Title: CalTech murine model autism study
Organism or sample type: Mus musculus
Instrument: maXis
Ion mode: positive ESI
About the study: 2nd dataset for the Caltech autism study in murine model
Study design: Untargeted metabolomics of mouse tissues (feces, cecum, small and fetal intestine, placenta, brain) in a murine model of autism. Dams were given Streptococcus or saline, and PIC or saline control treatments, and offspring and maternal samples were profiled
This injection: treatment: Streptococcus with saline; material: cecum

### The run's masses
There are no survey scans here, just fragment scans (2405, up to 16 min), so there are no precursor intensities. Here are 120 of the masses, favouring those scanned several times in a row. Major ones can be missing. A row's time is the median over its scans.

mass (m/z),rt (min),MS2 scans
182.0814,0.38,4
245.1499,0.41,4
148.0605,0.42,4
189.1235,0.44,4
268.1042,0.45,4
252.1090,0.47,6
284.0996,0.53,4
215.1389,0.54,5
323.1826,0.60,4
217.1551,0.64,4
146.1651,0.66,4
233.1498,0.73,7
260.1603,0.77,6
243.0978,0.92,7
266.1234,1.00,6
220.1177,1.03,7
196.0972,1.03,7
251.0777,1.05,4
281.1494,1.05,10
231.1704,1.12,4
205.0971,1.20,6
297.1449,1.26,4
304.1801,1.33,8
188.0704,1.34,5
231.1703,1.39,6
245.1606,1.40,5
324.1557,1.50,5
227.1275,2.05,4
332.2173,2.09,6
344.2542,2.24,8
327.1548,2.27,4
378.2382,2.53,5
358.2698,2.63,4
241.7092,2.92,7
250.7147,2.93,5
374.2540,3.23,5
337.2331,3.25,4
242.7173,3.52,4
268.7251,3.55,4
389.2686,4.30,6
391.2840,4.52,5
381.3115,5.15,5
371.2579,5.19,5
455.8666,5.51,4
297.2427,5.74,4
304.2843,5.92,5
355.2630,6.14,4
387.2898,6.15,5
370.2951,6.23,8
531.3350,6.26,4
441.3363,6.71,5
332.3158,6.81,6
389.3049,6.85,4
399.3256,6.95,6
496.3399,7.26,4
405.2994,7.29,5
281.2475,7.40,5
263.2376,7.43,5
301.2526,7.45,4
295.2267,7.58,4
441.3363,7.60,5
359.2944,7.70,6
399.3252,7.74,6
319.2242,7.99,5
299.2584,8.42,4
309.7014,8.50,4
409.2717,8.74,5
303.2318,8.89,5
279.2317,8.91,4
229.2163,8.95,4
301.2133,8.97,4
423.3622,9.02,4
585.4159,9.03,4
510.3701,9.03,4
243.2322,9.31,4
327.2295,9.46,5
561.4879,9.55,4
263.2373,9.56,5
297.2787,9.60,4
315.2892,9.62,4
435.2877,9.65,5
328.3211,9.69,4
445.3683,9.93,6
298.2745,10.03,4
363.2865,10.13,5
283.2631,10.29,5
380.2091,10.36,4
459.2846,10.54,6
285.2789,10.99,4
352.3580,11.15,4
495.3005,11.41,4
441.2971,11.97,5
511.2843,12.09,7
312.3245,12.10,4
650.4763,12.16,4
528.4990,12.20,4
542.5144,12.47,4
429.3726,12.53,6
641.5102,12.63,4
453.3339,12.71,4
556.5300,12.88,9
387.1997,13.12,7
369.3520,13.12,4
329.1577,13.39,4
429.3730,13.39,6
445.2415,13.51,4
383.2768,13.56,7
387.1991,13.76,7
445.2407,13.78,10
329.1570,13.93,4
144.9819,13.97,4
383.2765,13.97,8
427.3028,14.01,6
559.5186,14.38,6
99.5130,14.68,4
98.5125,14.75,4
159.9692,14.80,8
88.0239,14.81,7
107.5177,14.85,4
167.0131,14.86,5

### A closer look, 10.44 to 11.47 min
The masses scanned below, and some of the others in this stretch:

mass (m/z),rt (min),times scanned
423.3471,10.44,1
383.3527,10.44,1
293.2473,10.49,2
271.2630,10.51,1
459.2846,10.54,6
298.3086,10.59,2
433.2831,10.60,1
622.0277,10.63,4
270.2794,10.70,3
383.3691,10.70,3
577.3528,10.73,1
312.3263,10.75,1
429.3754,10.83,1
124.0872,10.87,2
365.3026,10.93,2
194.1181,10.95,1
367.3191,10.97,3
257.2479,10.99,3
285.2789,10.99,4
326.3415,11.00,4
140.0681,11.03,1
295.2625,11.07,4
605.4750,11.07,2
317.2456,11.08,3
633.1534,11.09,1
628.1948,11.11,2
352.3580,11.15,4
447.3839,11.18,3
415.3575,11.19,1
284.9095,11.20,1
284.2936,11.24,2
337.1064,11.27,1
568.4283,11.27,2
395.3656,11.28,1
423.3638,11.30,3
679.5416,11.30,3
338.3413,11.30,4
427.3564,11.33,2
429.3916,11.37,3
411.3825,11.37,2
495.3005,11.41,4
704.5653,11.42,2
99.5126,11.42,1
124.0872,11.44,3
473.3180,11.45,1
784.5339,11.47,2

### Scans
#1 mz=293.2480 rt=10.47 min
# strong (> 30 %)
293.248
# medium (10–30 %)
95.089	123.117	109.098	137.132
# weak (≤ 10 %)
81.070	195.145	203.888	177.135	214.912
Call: Tentative composition C19H33O2+.

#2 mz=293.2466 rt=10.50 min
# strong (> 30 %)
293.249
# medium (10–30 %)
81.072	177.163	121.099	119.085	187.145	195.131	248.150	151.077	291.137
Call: Tentative composition C19H33O2+. This scan alone may not settle the call.

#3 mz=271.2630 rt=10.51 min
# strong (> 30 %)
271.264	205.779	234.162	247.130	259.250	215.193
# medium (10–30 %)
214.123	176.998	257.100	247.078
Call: Tentative composition C17H35O2+.

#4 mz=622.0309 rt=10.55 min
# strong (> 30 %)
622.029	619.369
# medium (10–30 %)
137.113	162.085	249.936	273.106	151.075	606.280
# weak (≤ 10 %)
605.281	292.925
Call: No formula scored well. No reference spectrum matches.

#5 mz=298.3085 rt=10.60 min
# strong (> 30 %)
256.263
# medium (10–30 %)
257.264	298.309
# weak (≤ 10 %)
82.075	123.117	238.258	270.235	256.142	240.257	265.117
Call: C19H40NO+; most likely C19H39NO as [M+H]+. No structure assigned. Confidence 0.89. Class: Fatty Acyls. This scan alone may not settle the call.
Peaks:
  298.309 precursor
  256.263 C16H34NO+ (C3H6 lost)
  123.117 C9H15+

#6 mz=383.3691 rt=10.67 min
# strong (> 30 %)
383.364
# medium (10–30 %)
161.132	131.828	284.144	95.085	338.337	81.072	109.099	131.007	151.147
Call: Fragments with one fitting formula: 161.132 C12H17+, 95.085 C7H11+. No formula scored well. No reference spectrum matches.

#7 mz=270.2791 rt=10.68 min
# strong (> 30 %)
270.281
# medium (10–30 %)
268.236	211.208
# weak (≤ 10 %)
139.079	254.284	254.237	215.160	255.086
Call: Tentative composition C17H36NO+.

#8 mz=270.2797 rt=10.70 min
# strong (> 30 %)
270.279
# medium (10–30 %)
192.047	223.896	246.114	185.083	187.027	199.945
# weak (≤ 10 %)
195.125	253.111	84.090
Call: Tentative composition C17H36NO+. This scan alone may not settle the call.

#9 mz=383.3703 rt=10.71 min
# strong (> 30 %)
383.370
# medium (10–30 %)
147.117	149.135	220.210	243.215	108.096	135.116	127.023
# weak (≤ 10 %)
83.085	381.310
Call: Fragments with one fitting formula: 147.117 C11H15+, 83.085 C6H11+. No formula scored well. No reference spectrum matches.

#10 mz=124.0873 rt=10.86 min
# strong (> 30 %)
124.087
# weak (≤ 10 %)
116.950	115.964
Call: Tentative composition C6H10N3+. This scan alone may not settle the call.

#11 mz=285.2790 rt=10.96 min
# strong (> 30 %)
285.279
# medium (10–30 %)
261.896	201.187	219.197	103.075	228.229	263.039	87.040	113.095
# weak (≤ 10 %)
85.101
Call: Tentative composition C18H37O2+.

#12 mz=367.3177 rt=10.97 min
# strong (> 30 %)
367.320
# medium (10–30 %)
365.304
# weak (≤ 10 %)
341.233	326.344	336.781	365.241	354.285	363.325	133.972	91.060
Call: Tentative composition C21H44NaO3+. This scan alone may not settle the call.

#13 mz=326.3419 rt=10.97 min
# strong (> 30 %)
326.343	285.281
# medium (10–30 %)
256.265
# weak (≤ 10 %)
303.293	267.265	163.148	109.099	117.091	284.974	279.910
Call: The ion is C21H44NO+. This scan alone may not settle the call.

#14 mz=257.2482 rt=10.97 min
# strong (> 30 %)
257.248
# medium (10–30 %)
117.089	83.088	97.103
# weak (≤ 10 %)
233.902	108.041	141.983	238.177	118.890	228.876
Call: The ion is C16H33O2+. This scan alone may not settle the call.

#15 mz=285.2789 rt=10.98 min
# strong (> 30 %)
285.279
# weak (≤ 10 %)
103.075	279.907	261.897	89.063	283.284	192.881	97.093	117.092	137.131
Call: Tentative composition C18H37O2+.

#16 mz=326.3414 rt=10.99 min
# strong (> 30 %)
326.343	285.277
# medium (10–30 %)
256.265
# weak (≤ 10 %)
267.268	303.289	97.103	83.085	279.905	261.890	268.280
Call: Tentative composition C21H44NO+.

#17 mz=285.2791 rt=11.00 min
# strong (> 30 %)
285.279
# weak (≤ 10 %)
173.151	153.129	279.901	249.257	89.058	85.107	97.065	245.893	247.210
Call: Tentative composition C18H37O2+.

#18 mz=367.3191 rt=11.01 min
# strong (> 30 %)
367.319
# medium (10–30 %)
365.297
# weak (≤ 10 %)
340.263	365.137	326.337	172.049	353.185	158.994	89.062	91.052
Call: Tentative composition C21H44NaO3+. This scan alone may not settle the call.

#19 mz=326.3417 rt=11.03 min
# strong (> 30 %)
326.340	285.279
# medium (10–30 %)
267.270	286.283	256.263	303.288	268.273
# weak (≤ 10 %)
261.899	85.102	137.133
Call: The ion is C21H44NO+. This scan alone may not settle the call.

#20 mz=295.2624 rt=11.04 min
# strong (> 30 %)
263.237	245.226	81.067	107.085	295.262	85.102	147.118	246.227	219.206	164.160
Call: A weak lead: FA 18:2 methyl ester, C19H34O2, [M+H]+. Much of the strong signal is not assigned to this ion.

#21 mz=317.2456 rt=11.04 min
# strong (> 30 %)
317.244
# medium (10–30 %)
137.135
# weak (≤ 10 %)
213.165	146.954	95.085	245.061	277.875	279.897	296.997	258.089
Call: Comes out with scan 20, and the two masses fit one molecule, C19H34O2, as [M+H]+ there and [M+Na]+ here. That would make the ion C19H34NaO2+.

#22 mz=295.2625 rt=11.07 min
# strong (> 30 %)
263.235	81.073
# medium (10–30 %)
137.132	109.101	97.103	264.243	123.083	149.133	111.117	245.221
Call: Fragments with one fitting formula: 149.133 C11H17+, 137.132 C10H17+, 111.117 C8H15+, 109.101 C8H13+. No formula scored well. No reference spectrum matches.

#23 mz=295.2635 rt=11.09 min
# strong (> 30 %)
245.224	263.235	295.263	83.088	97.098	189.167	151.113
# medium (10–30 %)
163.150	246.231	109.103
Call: The ion is C19H35O2+. Much of the strong signal is not assigned to this ion.

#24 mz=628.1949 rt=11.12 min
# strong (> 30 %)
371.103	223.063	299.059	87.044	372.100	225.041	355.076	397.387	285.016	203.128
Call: Likely siloxane background ion. This scan alone may not settle the call. Confidence 0.93.

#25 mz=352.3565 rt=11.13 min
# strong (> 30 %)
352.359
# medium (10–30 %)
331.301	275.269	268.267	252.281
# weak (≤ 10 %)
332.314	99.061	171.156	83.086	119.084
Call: Fragments with one fitting formula: 83.086 C6H11+. No formula scored well. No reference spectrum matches.

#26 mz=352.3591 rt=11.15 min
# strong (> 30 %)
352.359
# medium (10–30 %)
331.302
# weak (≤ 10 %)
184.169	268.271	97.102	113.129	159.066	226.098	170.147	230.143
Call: Fragments with one fitting formula: 97.102 C7H13+. No formula scored well. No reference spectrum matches.

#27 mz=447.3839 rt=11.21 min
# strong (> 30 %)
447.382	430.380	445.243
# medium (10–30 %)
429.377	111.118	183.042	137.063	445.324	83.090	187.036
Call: C29H51O3+; most likely C29H50O3 as [M+H]+. No structure assigned. Much of the strong signal is not assigned to this ion.

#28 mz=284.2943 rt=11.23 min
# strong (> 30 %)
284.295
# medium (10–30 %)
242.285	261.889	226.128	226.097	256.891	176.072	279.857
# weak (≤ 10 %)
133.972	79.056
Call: The ion is C18H38NO+.

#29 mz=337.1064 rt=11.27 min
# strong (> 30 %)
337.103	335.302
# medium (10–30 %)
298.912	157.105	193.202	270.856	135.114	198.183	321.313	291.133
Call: No formula scored well. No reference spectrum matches.

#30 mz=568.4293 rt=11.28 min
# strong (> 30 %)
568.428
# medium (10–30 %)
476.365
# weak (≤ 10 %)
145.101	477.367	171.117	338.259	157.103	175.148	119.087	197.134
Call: Fragments with one fitting formula: 171.117 C13H15+, 145.101 C11H13+. No formula scored well. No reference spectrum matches.

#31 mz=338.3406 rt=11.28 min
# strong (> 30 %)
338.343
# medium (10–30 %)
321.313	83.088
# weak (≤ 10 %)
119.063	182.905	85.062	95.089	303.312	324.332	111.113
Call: The ion is C22H44NO+. This scan alone may not settle the call.

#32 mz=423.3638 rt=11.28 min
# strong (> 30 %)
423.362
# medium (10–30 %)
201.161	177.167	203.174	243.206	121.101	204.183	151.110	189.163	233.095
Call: Tentative composition C30H47O+. This scan alone may not settle the call. Much of the strong signal is not assigned to this ion.

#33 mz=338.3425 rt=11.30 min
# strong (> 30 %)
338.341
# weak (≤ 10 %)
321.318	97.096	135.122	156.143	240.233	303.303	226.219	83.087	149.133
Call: Tentative composition C22H44NO+. This scan alone may not settle the call.

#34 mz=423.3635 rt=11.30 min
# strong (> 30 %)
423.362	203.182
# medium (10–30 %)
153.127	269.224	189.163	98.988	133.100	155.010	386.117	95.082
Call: Tentative composition C30H47O+. This scan alone may not settle the call.

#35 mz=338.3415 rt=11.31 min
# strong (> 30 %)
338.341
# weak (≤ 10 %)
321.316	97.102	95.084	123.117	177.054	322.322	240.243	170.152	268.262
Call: Probably FA 22:1 amide, C22H43NO, as [M+H]+.

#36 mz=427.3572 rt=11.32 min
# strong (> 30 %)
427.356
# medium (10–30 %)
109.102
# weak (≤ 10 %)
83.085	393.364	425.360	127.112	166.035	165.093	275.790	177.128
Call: The ion is C29H47O2+.

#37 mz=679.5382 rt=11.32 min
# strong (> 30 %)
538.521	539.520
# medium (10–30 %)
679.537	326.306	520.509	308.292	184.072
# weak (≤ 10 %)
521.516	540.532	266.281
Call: The ion is C36H76N2O7P+. Confidence 0.98. Class: Organic phosphoric acids and derivatives.
Peaks:
  679.537 precursor
  538.521 C34H68NO3+
  520.509 C34H66NO2+
  326.306 C20H40NO2+

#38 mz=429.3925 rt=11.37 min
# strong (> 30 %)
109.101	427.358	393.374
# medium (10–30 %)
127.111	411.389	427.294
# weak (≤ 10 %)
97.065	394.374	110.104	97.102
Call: Tentative composition C26H53O4+. This scan alone may not settle the call. Confidence 0.82.
Peaks:
  393.374 C26H49O2+ (2 H2O lost)
  127.111 C8H15O+
  109.101 C8H13+
  97.102 C7H13+
  97.065 C6H9O+

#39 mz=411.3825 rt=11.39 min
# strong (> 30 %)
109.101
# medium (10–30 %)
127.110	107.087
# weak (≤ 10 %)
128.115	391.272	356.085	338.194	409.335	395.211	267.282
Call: Tentative composition C26H51O3+. Confidence 0.61.
Peaks:
  109.101 C8H13+
Candidates for C26H50O3 [M+H]+, with the chance of each:
  6-(oxiran-2-yl)hexyl octadecanoate, CCCCCCCCCCCCCCCCCC(=O)OCCCCCCC1CO1: 0.14
  4-(oxolan-2-yl)butan-2-yl octadecanoate, CCCCCCCCCCCCCCCCCC(=O)OC(C)CCC1CCCO1: 0.07
  octyl (Z,12R)-12-hydroxyoctadec-9-enoate, CCCCCCCCOC(=O)CCCCCCCC=CCC(O)CCCCCC: 0.06
  none of these: 0.73

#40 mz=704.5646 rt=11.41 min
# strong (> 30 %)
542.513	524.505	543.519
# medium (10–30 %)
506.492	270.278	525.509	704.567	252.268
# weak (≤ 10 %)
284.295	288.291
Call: C39H78NO9+; most likely C39H77NO9 as [M+H]+. No structure assigned. Confidence 0.92. Class: Sphingolipids.
Peaks:
  704.567 precursor
  542.513 C33H68NO4+
  524.505 C33H66NO3+
  506.492 C33H64NO2+
  288.291 C17H38NO2+
  284.295 C18H38NO+
  270.278 C17H36NO+
  252.268 C17H34N+

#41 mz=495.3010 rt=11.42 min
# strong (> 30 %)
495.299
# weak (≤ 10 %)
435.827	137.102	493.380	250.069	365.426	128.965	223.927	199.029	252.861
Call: The ion is C29H45NaO3P+. This ion alone may not settle the call.

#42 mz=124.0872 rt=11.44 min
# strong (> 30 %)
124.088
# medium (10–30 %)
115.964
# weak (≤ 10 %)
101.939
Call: Tentative composition C6H10N3+. This scan alone may not settle the call.

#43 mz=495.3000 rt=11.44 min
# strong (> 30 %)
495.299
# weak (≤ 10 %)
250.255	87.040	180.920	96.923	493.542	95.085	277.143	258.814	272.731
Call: The ion is C29H45NaO3P+. This ion alone may not settle the call.

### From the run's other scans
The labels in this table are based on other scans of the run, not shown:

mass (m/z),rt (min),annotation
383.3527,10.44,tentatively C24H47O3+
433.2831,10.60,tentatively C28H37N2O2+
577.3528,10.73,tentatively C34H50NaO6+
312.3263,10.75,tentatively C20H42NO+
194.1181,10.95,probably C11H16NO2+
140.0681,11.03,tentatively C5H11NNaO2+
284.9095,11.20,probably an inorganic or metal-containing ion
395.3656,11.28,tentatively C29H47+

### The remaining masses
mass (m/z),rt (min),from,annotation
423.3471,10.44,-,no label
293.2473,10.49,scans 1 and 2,tentatively C19H33O2+
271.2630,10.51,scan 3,tentatively C17H35O2+
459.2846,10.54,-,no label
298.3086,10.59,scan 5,probably C19H39NO [M+H]+
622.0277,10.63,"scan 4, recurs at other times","no label (perhaps background, or a peak's tail)"
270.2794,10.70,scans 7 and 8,tentatively C17H36NO+
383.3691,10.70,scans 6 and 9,no label
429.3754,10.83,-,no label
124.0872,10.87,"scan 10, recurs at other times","tentatively C6H10N3+ (perhaps background, or a peak's tail)"
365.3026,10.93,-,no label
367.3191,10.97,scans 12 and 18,tentatively C21H44NaO3+
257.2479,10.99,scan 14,probably C16H33O2+
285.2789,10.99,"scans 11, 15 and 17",tentatively C18H37O2+
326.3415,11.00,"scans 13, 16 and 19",probably C21H44NO+
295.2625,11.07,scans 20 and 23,"tentatively FA 18:2 methyl ester, C19H34O2 [M+H]+ (the spectrum may be mixed)"
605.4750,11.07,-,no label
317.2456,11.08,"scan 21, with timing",probably [M+Na]+ of the molecule that gives 295.2625 (tentatively FA 18:2 methyl ester)
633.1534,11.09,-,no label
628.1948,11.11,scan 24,probably a siloxane background ion
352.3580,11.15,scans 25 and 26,no label
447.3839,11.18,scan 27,probably C29H50O3 [M+H]+ (the spectrum may be mixed)
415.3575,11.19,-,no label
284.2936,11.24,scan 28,probably C18H38NO+
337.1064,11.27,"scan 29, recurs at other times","no label (perhaps background, or a peak's tail)"
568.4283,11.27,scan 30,no label
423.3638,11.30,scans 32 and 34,tentatively C30H47O+ (the spectrum may be mixed)
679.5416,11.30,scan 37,C36H76N2O7P+
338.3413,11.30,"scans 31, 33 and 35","likely FA 22:1 amide, C22H43NO [M+H]+, usually a lab contaminant"
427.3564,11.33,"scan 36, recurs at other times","probably C29H47O2+ (perhaps background, or a peak's tail)"
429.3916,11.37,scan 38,tentatively C26H53O4+
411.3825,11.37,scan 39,tentatively C26H51O3+
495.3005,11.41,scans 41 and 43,probably C29H45NaO3P+
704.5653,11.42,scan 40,probably C39H77NO9 [M+H]+
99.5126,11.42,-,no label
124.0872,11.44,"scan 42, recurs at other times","tentatively C6H10N3+ (perhaps background, or a peak's tail)"
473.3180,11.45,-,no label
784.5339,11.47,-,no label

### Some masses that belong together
- At 11.07 min, 2 masses probably come from one molecule, tentatively FA 18:2 methyl ester (C19H34O2): 295.2625 [M+H]+ and 317.2456 [M+Na]+.